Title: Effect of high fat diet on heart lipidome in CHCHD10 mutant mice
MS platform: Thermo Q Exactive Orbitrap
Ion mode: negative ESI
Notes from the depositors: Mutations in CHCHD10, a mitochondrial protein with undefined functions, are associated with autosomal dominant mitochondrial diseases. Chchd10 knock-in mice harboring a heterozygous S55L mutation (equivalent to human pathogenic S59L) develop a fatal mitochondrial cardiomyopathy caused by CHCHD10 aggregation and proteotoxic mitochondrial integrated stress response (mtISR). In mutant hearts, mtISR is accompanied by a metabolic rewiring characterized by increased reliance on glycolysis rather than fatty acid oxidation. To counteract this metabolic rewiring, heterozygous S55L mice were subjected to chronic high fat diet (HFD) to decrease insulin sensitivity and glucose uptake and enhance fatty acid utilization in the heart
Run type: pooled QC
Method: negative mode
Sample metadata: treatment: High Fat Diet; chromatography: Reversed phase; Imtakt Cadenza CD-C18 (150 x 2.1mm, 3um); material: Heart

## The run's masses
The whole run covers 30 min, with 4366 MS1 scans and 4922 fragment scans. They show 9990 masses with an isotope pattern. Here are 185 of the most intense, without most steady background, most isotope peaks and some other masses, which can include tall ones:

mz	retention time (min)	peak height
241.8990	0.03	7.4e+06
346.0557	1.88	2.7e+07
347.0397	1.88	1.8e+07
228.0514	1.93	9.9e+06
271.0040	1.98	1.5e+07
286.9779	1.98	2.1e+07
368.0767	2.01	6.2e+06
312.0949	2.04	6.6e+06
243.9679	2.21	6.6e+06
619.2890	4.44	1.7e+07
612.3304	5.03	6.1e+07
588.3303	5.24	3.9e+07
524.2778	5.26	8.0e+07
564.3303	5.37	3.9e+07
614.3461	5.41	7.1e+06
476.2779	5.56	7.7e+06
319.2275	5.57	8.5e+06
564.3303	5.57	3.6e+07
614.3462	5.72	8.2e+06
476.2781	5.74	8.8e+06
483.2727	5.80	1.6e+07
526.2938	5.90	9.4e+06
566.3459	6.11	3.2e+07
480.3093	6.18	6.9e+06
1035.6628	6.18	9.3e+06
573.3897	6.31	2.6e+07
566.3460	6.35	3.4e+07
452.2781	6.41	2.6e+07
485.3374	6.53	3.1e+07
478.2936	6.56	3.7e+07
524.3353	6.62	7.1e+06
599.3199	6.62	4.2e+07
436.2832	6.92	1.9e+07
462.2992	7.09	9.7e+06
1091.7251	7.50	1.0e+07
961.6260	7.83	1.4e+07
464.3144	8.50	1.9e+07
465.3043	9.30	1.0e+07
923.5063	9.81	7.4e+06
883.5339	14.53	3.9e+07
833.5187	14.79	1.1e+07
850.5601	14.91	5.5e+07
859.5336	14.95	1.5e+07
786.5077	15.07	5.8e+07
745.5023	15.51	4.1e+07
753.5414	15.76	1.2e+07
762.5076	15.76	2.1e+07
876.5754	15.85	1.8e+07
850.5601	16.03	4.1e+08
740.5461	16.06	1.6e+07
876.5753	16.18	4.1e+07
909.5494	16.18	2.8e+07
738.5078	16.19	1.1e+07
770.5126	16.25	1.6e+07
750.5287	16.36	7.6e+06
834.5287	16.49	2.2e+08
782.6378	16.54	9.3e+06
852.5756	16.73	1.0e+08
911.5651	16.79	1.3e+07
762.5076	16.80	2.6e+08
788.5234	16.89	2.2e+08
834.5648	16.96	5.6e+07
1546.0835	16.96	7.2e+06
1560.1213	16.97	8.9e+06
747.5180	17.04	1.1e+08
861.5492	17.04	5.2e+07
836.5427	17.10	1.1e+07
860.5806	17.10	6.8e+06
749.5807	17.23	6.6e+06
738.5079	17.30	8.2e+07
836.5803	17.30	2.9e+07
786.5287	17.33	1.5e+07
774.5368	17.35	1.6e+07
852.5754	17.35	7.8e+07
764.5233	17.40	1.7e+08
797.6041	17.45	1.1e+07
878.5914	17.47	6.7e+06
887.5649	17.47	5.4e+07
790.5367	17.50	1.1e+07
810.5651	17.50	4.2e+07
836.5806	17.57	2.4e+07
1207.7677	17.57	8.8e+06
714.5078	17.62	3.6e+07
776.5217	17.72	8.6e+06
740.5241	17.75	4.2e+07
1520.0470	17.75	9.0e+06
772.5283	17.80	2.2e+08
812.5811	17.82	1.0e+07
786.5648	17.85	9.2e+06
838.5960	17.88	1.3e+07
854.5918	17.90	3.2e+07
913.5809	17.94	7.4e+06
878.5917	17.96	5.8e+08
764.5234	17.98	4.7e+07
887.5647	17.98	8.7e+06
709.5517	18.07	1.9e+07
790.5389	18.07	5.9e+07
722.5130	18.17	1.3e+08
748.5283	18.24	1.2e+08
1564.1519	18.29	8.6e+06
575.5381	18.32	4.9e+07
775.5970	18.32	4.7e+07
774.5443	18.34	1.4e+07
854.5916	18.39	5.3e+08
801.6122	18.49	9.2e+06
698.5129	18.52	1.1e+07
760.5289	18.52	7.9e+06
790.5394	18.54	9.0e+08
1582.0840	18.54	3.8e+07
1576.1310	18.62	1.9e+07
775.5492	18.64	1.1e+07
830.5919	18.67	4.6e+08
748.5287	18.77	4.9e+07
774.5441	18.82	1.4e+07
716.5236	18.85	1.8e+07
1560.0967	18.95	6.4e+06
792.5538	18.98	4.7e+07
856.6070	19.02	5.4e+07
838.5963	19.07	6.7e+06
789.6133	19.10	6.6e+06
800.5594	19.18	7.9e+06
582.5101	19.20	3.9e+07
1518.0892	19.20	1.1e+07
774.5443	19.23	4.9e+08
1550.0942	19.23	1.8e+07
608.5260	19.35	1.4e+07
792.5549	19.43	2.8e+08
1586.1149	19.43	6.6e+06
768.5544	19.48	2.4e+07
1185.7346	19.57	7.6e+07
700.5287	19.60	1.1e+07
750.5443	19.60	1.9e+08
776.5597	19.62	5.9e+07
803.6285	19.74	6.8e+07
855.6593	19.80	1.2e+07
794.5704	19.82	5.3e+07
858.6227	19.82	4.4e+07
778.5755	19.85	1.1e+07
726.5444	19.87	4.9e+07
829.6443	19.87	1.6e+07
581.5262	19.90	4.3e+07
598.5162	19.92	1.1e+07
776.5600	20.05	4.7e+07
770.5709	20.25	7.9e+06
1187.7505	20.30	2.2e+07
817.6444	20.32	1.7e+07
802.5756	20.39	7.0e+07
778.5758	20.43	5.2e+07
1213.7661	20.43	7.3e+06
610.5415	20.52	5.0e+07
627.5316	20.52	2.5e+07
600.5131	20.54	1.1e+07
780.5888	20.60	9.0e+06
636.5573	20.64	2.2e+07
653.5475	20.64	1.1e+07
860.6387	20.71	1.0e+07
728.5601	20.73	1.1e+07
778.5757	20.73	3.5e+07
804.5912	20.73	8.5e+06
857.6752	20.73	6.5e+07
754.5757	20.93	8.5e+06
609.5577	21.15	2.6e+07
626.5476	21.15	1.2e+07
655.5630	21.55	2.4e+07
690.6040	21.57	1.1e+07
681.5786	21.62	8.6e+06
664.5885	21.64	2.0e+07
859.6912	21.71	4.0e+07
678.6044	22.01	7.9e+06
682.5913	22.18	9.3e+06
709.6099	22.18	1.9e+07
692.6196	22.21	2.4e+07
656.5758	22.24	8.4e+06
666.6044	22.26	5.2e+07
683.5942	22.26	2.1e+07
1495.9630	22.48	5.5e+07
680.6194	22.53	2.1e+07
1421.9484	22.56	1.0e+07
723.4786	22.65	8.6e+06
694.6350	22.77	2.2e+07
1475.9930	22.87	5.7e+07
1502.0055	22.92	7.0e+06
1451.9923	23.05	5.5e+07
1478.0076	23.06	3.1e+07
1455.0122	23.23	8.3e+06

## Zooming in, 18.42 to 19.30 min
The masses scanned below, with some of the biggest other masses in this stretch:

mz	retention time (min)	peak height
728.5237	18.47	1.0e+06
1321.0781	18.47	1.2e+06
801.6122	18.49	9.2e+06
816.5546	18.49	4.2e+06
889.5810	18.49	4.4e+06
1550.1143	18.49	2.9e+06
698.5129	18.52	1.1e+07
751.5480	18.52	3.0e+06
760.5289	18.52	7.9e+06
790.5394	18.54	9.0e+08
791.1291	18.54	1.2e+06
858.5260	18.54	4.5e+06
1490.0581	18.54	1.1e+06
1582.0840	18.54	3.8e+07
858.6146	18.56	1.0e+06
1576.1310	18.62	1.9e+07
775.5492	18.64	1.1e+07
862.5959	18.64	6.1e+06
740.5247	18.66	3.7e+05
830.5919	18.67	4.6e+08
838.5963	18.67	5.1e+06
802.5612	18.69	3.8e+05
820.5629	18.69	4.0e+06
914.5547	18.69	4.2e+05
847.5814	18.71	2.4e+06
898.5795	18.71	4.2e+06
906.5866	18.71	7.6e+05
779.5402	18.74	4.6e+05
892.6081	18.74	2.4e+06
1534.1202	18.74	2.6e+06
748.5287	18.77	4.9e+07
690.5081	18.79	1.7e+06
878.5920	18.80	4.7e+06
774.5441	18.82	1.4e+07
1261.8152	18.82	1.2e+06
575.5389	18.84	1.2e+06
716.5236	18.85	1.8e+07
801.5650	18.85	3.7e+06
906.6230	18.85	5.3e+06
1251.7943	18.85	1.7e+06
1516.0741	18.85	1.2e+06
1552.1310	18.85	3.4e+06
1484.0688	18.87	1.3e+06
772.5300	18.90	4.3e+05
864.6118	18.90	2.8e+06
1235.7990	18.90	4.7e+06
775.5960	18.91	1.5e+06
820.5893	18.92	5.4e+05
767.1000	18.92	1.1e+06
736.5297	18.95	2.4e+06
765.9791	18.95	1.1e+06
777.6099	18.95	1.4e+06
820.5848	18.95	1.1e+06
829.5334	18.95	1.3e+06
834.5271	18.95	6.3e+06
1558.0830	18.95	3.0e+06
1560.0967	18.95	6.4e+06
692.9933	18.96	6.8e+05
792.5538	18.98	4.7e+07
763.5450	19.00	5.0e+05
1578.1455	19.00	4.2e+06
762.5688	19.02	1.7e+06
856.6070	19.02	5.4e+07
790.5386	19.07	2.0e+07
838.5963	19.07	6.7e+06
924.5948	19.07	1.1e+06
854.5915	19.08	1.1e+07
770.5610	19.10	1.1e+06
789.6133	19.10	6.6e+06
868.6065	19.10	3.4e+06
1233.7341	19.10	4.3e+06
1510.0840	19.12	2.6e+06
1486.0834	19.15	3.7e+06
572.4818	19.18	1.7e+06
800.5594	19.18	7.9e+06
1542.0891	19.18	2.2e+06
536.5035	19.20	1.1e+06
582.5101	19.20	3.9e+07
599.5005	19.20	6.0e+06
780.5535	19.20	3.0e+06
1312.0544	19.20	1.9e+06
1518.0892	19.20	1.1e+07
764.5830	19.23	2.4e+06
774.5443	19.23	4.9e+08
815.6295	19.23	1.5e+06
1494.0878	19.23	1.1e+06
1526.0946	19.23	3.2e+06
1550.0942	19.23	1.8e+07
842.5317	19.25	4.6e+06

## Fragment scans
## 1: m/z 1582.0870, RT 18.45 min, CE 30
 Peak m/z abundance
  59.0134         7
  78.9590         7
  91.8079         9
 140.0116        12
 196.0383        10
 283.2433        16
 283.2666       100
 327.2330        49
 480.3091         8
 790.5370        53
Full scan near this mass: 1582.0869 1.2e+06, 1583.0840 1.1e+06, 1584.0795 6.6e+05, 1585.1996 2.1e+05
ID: Composition C90H155N2O16P2-; not identified further. This ion alone may not settle the call.

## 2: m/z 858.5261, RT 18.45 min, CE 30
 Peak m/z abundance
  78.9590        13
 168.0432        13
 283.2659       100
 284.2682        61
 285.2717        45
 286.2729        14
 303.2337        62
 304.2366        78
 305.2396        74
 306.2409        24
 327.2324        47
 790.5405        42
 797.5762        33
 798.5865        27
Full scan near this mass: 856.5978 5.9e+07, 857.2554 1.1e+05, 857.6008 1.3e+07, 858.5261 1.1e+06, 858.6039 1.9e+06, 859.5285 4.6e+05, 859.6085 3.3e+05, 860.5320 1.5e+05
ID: Composition C46H78NNaO10P-; not identified further. This ion alone may not settle the call. The spectrum may be mixed.

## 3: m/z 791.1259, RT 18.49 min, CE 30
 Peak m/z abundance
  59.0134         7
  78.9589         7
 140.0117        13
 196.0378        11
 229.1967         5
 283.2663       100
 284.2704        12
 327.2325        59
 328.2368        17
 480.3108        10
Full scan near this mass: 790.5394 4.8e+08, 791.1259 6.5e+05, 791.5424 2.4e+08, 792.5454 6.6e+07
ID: Reads as multiply charged ion. This ion alone may not settle the call. Estimated probability 0.90. The spectrum may be mixed.

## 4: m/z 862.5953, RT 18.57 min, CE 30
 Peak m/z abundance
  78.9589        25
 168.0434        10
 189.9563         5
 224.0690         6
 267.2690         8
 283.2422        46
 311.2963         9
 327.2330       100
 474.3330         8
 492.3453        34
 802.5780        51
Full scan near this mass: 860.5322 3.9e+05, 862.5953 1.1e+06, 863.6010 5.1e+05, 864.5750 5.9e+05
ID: Tentatively the lipid PC O-40:7 (C48H84NO7P, [M+HCOO]-). Estimated probability 0.52.
Peak assignments: 78.9589: O3P-; 168.0434: C4H11NO4P-; 224.0690: C7H15NO5P-; 267.2690: C18H35O-; 283.2422: C21H31-; 311.2963: C20H39O2-; 327.2330: C22H31O2-; 492.3453: C25H51NO6P-

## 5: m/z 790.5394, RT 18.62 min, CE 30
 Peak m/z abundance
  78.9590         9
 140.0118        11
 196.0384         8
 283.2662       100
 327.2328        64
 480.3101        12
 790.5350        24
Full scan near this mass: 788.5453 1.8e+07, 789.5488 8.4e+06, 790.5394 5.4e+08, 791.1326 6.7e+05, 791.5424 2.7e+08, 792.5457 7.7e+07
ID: Composition C45H77NO8P-; not identified further.

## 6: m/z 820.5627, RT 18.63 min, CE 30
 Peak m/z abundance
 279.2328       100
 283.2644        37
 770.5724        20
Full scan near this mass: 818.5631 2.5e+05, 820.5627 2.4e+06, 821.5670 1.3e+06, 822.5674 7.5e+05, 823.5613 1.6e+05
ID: Tentatively the lipid PC 36:2 (C44H84NO8P, [M+Cl]-). Estimated probability 0.67.
Peak assignments: 279.2328: C18H31O2-; 283.2644: C18H35O2-

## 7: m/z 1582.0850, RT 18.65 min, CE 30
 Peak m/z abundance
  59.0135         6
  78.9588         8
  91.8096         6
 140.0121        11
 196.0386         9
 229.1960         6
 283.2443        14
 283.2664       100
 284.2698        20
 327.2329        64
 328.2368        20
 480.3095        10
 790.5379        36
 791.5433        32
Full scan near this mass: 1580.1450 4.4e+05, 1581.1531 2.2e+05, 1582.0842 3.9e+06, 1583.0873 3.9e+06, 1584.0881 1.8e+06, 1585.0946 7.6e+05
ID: Comes out with scan 5, and the two masses fit one molecule, C45H78NO8P, as [M-H]- there and [2M-H]- here. So this ion is probably C90H155N2O16P2-.

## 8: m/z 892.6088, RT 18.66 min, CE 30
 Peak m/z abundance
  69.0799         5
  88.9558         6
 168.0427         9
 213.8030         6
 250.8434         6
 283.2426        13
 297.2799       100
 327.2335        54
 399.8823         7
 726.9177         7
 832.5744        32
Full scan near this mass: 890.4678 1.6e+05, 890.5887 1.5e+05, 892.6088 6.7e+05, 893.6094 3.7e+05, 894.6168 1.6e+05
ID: Ion formula probably C50H87NO10P-.
Peak assignments: 168.0427: C4H11NO4P-; 283.2426: C21H31-; 297.2799: C19H37O2-; 327.2335: C22H31O2-

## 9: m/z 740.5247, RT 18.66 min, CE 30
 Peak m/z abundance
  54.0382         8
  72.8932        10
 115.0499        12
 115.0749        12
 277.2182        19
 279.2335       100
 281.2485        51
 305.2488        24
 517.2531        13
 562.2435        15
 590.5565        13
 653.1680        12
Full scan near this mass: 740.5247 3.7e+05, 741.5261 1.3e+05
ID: Tentatively the lipid PE 36:3 (C41H76NO8P, [M-H]-). Estimated probability 0.51.
Peak assignments: 277.2182: C18H29O2-; 279.2335: C18H31O2-; 281.2485: C18H33O2-; 305.2488: C20H33O2-

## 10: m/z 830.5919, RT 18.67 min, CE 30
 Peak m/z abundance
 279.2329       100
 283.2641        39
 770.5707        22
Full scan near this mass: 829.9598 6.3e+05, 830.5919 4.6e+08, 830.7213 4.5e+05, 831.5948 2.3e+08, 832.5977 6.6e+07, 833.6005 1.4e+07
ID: Elutes with scan 6, and the two masses fit one molecule, C44H84NO8P, as [M+Cl]- there and [M+HCOO]- here. Level 3: PC 18:0_18:2 | C44H84NO8P | [M+HCOO]-. Chain lengths come from the fragments; sn-positions and double-bond positions are open.
Peak assignments: 279.2329: C18H31O2-; 283.2641: C18H35O2-; 770.5707: C43H81NO8P- loss of C2H4O2

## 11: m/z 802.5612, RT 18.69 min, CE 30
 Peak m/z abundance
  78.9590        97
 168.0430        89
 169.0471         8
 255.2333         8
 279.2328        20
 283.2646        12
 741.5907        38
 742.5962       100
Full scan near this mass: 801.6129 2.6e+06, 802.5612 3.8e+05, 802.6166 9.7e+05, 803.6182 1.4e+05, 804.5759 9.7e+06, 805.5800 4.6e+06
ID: Ion formula probably C43H81NO10P-. Estimated probability 0.76. Likely class: Glycerophospholipids. The spectrum may be mixed.
Peak assignments: 78.9590: O3P-; 168.0430: C4H11NO4P-; 255.2333: C16H31O2-; 279.2328: C18H31O2-; 283.2646: C18H35O2-

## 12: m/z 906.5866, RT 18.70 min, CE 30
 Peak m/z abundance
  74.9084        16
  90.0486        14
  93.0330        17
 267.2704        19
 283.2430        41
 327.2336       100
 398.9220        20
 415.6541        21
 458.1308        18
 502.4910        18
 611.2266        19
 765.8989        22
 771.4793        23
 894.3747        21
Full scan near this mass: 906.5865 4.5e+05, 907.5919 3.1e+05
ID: Ion formula probably C50H85NO11P-.

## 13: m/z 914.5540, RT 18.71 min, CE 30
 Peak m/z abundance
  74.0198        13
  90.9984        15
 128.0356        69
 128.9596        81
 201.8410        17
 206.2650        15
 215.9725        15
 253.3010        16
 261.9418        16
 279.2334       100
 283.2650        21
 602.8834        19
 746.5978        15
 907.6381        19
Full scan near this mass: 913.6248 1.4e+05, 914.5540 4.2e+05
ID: Probably PE O-42:8, C47H80NO7P, as [M+CF3COO]-. This ion alone may not settle the call. Estimated probability 0.74.
Peak assignments: 283.2650: C18H35O2-

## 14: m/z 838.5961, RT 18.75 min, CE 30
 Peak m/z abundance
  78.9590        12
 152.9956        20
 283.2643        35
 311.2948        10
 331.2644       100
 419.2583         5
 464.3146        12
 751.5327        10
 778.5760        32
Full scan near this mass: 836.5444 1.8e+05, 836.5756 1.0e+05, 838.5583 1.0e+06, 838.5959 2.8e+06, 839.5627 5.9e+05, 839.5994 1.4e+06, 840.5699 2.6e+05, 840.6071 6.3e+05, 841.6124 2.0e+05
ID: Likely formula C46H84NO7P ([M+HCOO]-, ion C47H85NO9P-). Estimated probability 0.80. Likely class: Glycerophospholipids.
Peak assignments: 78.9590: O3P-; 152.9956: C3H6O5P-; 283.2643: C18H35O2-; 311.2948: C20H39O2-; 331.2644: C22H35O2-; 419.2583: C28H35O3-; 464.3146: C23H47NO6P-; 778.5760: C45H81NO7P- loss of C2H4O2

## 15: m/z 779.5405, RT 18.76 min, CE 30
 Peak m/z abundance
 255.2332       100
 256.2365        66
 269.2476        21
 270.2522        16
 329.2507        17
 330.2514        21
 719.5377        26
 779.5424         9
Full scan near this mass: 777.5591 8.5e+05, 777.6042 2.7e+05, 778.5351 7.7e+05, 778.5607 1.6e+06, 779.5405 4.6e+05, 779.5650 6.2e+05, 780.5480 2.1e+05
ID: Ion formula probably C44H77NO8P-. What was isolated is the M+1 isotope of that ion. Estimated probability 0.71. The spectrum may be mixed.

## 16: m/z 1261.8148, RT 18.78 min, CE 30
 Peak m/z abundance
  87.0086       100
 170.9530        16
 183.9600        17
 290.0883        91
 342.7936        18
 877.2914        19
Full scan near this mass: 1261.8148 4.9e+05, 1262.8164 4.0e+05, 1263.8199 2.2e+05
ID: [M-H]- of C65H118N2O21; a weak lead is GM3 d18:1/24:1, CCCCCCCCC=CCCCCCCCCCCCCCC(=O)NC(COC1OC(CO)C(OC2OC(CO)C(O)C(OC3(C(=O)O)CC(O)C(NC(C)=O)C(C(O)C(O)CO)O3)C2O)C(O)C1O)C(O)C=CCCCCCCCCCCCCC or something close to it. Estimated probability 0.54.
Peak assignments: 87.0086: C3H3O3-; 290.0883: C11H16NO8-

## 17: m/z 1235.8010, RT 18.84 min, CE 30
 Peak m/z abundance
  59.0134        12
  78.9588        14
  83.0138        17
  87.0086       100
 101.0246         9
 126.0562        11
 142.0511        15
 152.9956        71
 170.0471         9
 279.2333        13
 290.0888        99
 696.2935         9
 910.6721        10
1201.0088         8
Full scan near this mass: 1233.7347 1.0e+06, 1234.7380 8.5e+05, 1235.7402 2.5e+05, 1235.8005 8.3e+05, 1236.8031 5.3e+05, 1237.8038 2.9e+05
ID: Ion formula probably C63H115N2O21-. Estimated probability 0.71.
Peak assignments: 59.0134: C2H3O2-; 83.0138: C4H3O2-; 87.0086: C3H3O3-; 101.0246: C4H5O3-; 126.0562: C6H8NO2-; 142.0511: C6H8NO3-; 279.2333: C18H31O2-; 290.0888: C11H16NO8-

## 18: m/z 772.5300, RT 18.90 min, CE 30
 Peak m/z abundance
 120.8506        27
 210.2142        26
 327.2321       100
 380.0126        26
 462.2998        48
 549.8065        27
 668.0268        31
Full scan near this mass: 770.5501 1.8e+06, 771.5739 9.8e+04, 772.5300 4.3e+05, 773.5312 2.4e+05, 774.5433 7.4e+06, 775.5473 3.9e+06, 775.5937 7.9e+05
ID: Likely formula C45H76NO7P ([M-H]-, ion C45H75NO7P-). Estimated probability 0.79. Likely class: Glycerophospholipids. A better scan would help confirm this.
Peak assignments: 327.2321: C22H31O2-; 462.2998: C23H45NO6P-

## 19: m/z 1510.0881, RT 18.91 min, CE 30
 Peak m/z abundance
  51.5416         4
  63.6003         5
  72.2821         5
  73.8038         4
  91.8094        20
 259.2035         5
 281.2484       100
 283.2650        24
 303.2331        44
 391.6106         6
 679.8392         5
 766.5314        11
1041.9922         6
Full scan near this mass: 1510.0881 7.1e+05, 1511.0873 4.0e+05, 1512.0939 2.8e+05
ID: Ion formula probably C84H155N2O16P2-.
Peak assignments: 259.2035: C13H27N2O3-; 281.2484: C18H33O2-; 283.2650: C18H35O2-; 303.2331: C20H31O2-

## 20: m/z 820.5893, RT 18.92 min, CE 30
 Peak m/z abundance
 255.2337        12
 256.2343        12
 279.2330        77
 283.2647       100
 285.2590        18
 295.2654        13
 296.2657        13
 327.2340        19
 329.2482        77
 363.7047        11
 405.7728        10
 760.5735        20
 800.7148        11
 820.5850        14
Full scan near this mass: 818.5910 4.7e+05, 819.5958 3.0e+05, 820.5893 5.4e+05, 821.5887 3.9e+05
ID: Likely formula C47H84NO8P ([M-H]-, ion C47H83NO8P-). Estimated probability 0.87. Likely class: Glycerophospholipids.
Chance of each structure for C47H84NO8P [M-H]-: CCCCCC=CCC=CCC=CCC=CCC=CCCC(=O)OCC(COP(=O)(O)OCCN(C)C)OC(=O)CCCCCCCCCCCCCCCCC 0.22; CCCCCC=CCC=CCC=CCC=CCC=CCCC(=O)OC(COC(=O)CCCCCCCCCCCCCCCCC)COP(=O)(O)OCCN(C)C 0.17; not listed 0.61
Peak assignments: 255.2337: C16H31O2-; 279.2330: C18H31O2-; 283.2647: C18H35O2-; 285.2590: C21H33-; 329.2482: C22H33O2-; 820.5850: C47H83NO8P- precursor

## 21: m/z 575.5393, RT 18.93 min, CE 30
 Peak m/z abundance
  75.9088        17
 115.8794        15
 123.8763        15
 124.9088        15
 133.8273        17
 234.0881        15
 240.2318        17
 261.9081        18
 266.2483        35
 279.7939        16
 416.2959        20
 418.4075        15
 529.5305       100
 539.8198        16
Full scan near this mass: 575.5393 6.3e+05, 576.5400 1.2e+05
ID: Reads as inorganic or metal-containing ion. Estimated probability 0.65.

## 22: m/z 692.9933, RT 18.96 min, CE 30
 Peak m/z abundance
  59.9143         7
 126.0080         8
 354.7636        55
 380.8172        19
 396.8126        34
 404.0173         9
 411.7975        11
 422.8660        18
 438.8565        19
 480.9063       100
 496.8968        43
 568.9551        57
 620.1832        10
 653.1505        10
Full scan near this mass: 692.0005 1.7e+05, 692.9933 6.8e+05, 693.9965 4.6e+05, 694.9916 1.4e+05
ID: Reads as inorganic or metal-containing ion. Estimated probability 0.80.

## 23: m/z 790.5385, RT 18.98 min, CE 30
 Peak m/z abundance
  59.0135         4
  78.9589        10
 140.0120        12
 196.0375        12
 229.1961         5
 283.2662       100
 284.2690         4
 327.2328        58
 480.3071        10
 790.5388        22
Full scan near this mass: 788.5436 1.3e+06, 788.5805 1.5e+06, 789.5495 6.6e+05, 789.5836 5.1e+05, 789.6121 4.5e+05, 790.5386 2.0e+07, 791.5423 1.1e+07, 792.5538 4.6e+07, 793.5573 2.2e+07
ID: Composition C45H77NO8P-; not identified further.

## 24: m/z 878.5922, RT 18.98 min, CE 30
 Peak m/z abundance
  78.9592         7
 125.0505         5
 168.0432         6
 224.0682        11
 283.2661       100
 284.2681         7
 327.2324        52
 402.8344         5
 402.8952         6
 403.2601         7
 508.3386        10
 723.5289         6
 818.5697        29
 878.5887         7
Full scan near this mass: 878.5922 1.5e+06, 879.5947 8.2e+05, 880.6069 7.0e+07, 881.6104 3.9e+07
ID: Composition C49H85NO10P-; not identified further.

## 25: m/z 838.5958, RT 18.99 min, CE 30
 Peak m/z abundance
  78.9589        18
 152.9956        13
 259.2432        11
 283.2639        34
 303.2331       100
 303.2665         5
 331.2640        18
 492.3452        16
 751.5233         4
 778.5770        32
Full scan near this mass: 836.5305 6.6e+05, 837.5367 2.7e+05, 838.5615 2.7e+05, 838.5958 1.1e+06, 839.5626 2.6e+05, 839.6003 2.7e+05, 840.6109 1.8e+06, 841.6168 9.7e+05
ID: Likely formula C46H84NO7P ([M+HCOO]-, ion C47H85NO9P-). Estimated probability 0.86. Likely class: Glycerophospholipids.
Peak assignments: 78.9589: O3P-; 152.9956: C3H6O5P-; 259.2432: C19H31-; 283.2639: C18H35O2-; 303.2331: C20H31O2-; 331.2640: C22H35O2-; 492.3452: C25H51NO6P-; 778.5770: C45H81NO7P- loss of C2H4O2

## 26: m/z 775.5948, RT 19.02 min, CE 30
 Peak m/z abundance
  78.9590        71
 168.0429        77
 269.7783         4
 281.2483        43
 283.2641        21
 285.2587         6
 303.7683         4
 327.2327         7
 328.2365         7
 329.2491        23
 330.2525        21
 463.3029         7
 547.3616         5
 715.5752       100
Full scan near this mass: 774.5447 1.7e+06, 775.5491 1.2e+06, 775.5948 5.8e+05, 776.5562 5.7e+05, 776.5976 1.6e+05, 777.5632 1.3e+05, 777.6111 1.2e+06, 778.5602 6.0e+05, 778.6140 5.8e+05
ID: Probably SM 36:1;O2, C41H83N2O6P, as [M+HCOO]-. Estimated probability 0.77. The spectrum may be mixed.
Peak assignments: 78.9590: O3P-; 168.0429: C4H11NO4P-; 281.2483: C18H33O2-; 283.2641: C18H35O2-; 285.2587: C21H33-; 327.2327: C22H31O2-; 329.2491: C22H33O2-; 715.5752: C40H80N2O6P- loss of C2H4O2

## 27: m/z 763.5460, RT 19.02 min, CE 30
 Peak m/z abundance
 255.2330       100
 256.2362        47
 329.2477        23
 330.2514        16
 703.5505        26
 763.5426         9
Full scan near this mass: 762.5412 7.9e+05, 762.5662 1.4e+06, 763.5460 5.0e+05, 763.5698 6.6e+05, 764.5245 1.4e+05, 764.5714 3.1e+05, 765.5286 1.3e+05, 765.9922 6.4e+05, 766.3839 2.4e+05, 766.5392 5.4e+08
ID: Ion formula probably C44H77NO7P-. The spectrum may be mixed.

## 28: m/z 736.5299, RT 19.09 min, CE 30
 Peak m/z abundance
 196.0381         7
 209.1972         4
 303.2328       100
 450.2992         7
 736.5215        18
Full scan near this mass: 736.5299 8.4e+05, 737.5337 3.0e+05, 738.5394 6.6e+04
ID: Likely formula C42H76NO7P ([M-H]-, ion C42H75NO7P-). Estimated probability 0.82. Likely class: Glycerophospholipids.
Peak assignments: 196.0381: C5H11NO5P-; 303.2328: C20H31O2-; 450.2992: C22H45NO6P-; 736.5215: C42H75NO7P- precursor

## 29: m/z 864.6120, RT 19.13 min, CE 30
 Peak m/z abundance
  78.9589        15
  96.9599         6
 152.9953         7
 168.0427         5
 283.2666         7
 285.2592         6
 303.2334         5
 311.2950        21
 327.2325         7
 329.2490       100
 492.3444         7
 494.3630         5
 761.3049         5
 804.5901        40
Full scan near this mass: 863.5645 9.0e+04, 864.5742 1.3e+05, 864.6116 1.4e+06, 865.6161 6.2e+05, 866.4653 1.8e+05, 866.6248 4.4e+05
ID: Likely formula C48H86NO7P ([M+HCOO]-, ion C49H87NO9P-). Estimated probability 0.92. Likely class: Glycerophospholipids.
Peak assignments: 78.9589: O3P-; 152.9953: C3H6O5P-; 168.0427: C4H11NO4P-; 285.2592: C21H33-; 303.2334: C20H31O2-; 311.2950: C20H39O2-; 327.2325: C22H31O2-; 329.2490: C22H33O2-; 492.3444: C25H51NO6P-; 494.3630: C32H48NO3-; 804.5901: C47H83NO7P- loss of C2H4O2

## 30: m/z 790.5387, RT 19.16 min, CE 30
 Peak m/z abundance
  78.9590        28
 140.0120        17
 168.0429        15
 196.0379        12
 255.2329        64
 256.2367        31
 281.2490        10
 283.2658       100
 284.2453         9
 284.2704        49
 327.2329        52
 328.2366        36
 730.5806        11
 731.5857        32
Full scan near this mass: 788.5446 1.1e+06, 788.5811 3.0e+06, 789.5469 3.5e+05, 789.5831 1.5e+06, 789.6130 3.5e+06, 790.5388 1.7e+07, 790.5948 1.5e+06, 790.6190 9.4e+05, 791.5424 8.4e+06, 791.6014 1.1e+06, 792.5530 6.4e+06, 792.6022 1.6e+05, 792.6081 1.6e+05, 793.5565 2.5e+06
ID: phosphatidylethanolamine; PE 18:0_22:6; C45H78NO8P; [M-H]-.
Peak assignments: 78.9590: O3P-; 140.0120: C2H7NO4P-; 168.0429: C4H11NO4P-; 196.0379: C5H11NO5P-; 255.2329: C16H31O2-; 281.2490: C18H33O2-; 327.2329: C22H31O2-

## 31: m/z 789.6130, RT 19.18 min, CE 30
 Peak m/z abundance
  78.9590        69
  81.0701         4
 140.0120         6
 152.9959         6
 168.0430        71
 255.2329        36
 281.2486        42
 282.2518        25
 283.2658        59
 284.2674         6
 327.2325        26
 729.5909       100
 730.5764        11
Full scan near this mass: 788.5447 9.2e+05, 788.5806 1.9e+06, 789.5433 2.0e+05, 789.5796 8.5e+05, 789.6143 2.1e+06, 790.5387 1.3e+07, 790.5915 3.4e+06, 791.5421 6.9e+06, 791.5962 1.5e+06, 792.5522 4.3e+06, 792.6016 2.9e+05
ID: Lipid: SM 37:1;O2 (C42H85N2O6P, [M+HCOO]-).
Peak assignments: 78.9590: O3P-; 81.0701: C6H9-; 140.0120: C2H7NO4P-; 152.9959: C3H6O5P-; 168.0430: C4H11NO4P-; 255.2329: C16H31O2-; 281.2486: C18H33O2-; 327.2325: C22H31O2-; 729.5909: C41H82N2O6P- loss of C2H4O2; 730.5764: C41H81NO7P- loss of C2H5NO

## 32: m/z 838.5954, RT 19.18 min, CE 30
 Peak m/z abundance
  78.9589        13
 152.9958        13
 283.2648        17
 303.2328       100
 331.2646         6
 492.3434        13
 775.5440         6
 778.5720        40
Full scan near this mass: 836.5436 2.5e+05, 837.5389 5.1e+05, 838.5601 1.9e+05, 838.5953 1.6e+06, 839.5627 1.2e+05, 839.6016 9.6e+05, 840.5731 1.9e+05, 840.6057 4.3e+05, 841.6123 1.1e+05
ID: Likely formula C46H84NO7P ([M+HCOO]-, ion C47H85NO9P-). Estimated probability 0.89. Likely class: Glycerophospholipids.
Peak assignments: 78.9589: O3P-; 152.9958: C3H6O5P-; 283.2648: C18H35O2-; 303.2328: C20H31O2-; 331.2646: C22H35O2-

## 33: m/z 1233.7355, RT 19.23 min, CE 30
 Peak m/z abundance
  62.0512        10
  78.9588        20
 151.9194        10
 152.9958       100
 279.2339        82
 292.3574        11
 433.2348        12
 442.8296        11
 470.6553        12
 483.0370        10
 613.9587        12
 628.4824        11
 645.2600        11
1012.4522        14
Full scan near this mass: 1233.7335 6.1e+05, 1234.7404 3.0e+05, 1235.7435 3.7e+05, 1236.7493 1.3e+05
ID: Ion formula probably C67H111O16P2-. A better scan would help confirm this.

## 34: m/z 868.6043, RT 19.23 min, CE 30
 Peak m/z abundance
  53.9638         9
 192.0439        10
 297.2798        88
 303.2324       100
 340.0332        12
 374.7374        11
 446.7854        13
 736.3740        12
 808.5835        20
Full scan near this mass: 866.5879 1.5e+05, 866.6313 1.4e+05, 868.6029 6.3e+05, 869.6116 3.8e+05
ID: Fragments are those of a phosphatidylcholine. Mass fits PC 19:0_20:4, C47H86NO8P, as [M+HCOO]-. Chain lengths come from the fragments; sn-positions and double-bond positions are open.
Peak assignments: 192.0439: C6H11NO4P-; 297.2798: C19H37O2-; 303.2324: C20H31O2-

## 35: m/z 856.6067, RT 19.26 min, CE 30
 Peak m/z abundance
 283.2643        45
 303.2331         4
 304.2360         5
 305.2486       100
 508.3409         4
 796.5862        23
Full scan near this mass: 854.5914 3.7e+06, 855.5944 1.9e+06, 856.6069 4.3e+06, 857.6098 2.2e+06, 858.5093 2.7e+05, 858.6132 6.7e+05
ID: [M+HCOO]- of PC 18:0_20:3, C46H86NO8P (rule-based lipid annotation).
Peak assignments: 283.2643: C18H35O2-; 303.2331: C20H31O2-; 305.2486: C20H33O2-; 508.3409: C25H51NO7P-; 796.5862: C45H83NO8P- loss of C2H4O2

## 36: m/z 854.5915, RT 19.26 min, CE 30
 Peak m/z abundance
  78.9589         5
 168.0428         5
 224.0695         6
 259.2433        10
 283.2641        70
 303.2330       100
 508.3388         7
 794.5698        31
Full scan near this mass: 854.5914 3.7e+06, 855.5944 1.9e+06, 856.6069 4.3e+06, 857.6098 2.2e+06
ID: The fragments point to phosphatidylcholine: PC 18:0_20:4, C46H84NO8P, [M+HCOO]-.
Peak assignments: 78.9589: O3P-; 168.0428: C4H11NO4P-; 224.0695: C7H15NO5P-; 259.2433: C19H31-; 283.2641: C18H35O2-; 303.2330: C20H31O2-; 794.5698: C45H81NO8P- loss of C2H4O2

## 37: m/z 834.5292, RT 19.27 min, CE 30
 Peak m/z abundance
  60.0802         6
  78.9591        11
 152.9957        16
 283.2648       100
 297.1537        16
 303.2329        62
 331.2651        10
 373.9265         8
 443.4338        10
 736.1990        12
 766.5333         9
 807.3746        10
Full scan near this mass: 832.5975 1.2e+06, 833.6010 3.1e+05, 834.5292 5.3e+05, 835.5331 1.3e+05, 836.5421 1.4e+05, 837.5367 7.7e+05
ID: [M-H]- of PS 40:6, C46H78NO10P. Estimated probability 0.92.
Peak assignments: 78.9591: O3P-; 152.9957: C3H6O5P-; 283.2648: C18H35O2-; 303.2329: C20H31O2-; 331.2651: C22H35O2-

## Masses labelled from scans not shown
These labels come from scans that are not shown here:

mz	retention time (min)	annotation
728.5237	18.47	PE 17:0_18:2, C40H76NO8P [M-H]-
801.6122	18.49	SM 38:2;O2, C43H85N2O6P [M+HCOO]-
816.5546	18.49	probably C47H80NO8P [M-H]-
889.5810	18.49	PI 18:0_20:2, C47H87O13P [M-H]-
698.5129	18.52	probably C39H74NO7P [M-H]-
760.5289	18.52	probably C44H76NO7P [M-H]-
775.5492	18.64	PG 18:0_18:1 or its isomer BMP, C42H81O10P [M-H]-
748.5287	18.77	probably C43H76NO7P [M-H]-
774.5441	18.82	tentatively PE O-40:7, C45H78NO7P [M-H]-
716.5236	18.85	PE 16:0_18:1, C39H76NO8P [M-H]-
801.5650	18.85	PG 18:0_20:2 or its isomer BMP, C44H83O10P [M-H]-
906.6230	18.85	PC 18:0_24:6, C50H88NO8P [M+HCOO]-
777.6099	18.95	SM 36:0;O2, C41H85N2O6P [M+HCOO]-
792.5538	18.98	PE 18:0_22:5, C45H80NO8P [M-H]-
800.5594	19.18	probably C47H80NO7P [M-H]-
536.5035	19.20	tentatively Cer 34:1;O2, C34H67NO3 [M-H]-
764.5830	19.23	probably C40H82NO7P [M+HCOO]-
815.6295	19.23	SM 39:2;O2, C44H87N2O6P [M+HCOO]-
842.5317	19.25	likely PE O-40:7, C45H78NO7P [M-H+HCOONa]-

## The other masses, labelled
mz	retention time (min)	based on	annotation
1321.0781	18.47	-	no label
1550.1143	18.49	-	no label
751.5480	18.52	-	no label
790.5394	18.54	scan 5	probably C45H77NO8P-, which with 858.5260 and 1582.0840 fits [M-H]- of C45H78NO8P
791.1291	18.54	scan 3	probably a multiply charged ion
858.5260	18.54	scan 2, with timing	probably [M-H+HCOONa]- of the molecule that gives 790.5394 (C45H78NO8P)
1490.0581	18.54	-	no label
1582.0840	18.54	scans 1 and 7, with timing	probably [2M-H]- of the molecule that gives 790.5394 (C45H78NO8P)
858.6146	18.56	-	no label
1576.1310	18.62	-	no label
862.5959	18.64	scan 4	tentatively PC O-40:7, C48H84NO7P [M+HCOO]-
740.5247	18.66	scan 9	tentatively PE 36:3, C41H76NO8P [M-H]-
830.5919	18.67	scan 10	PC 18:0_18:2, C44H84NO8P [M+HCOO]-
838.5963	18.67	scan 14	probably C46H84NO7P [M+HCOO]-
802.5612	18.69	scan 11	tentatively C43H81NO10P- (the spectrum may be mixed)
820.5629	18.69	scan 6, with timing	probably [M+Cl]- of the molecule that gives 830.5919 (PC 18:0_18:2)
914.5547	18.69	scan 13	likely PE O-42:8, C47H80NO7P [M+CF3COO]-
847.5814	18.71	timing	probably [M+NO3]- of the molecule that gives 830.5919 (PC 18:0_18:2)
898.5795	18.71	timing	probably [M+HCOO+HCOONa]- of the molecule that gives 830.5919 (PC 18:0_18:2)
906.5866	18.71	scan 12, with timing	tentatively C50H85NO11P-, though it may just be [M+HCOO+HCOONa]- of the molecule that gives 838.5963 (C46H84NO7P)
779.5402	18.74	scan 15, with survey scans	probably an isotope peak of 778.5355
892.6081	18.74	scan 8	tentatively C50H87NO10P-
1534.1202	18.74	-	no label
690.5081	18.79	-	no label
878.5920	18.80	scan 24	probably C49H85NO10P-
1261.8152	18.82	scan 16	tentatively GM3 d18:1/24:1 or an isomer, C65H118N2O21 [M-H]-
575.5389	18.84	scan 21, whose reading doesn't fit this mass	no label
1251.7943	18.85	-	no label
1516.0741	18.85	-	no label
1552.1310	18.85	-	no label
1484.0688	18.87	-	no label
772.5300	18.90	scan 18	probably C45H76NO7P [M-H]-
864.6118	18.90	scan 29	probably C48H86NO7P [M+HCOO]-
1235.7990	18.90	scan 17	tentatively C63H115N2O21-
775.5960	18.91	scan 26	likely SM 36:1;O2, C41H83N2O6P [M+HCOO]- (the spectrum may be mixed)
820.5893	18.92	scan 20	probably C47H84NO8P [M-H]-
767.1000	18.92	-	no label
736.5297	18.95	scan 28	probably C42H76NO7P [M-H]-
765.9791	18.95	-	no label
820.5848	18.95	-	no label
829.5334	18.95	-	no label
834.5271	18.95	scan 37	PS 40:6, C46H78NO10P [M-H]-
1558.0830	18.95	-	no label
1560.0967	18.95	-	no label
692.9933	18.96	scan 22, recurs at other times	probably an inorganic or metal-containing ion (perhaps background, or a peak's tail)
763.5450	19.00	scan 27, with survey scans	probably an isotope peak of 762.5417
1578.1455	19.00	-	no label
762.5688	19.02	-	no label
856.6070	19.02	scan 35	PC 18:0_20:3, C46H86NO8P [M+HCOO]-
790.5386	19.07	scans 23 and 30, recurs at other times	PE 18:0_22:6, C45H78NO8P [M-H]- (perhaps background, or a peak's tail)
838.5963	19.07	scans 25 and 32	probably C46H84NO7P [M+HCOO]-
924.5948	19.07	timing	probably [M+HCOO+HCOONa]- of the molecule that gives 856.6070 (PC 18:0_20:3)
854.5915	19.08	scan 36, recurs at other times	PC 18:0_20:4, C46H84NO8P [M+HCOO]- (perhaps background, or a peak's tail)
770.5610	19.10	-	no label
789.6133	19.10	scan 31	SM 37:1;O2, C42H85N2O6P [M+HCOO]-
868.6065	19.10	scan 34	PC 19:0_20:4, C47H86NO8P [M+HCOO]-
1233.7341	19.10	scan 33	tentatively C67H111O16P2-
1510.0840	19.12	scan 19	tentatively C84H155N2O16P2-
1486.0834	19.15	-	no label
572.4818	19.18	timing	probably [M+Cl]- of the molecule that gives 536.5035 (tentatively Cer 34:1;O2)
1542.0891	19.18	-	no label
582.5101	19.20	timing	probably [M+HCOO]- of the molecule that gives 536.5035 (tentatively Cer 34:1;O2)
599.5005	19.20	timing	probably [M+NO3]- of the molecule that gives 536.5035 (tentatively Cer 34:1;O2)
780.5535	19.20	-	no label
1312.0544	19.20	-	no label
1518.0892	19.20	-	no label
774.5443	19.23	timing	probably [M-H]- of the molecule that gives 842.5317 (likely PE O-40:7)
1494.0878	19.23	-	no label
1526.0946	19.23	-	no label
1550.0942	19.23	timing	probably [2M-H]- of the molecule that gives 842.5317 (likely PE O-40:7)

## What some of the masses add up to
- At 18.54 min, 3 masses probably come from one molecule, C45H78NO8P: 790.5394 [M-H]-, 858.5260 [M-H+HCOONa]- and 1582.0840 [2M-H]-.
- At 18.67 min, 4 masses probably come from one molecule, PC 18:0_18:2 (C44H84NO8P): 830.5919 [M+HCOO]-, 820.5629 [M+Cl]-, 847.5814 [M+NO3]- and 898.5795 [M+HCOO+HCOONa]-.
- At 19.02 min, 2 masses probably come from one molecule, PC 18:0_20:3 (C46H86NO8P): 856.6070 [M+HCOO]- and 924.5948 [M+HCOO+HCOONa]-.
- At 19.20 min, 4 masses probably come from one molecule, tentatively Cer 34:1;O2 (C34H67NO3): 536.5035 [M-H]-, 582.5101 [M+HCOO]-, 572.4818 [M+Cl]- and 599.5005 [M+NO3]-.
- At 19.25 min, 3 masses probably come from one molecule, likely PE O-40:7 (C45H78NO7P): 842.5317 [M-H+HCOONa]-, 774.5443 [M-H]- and 1550.0942 [2M-H]-.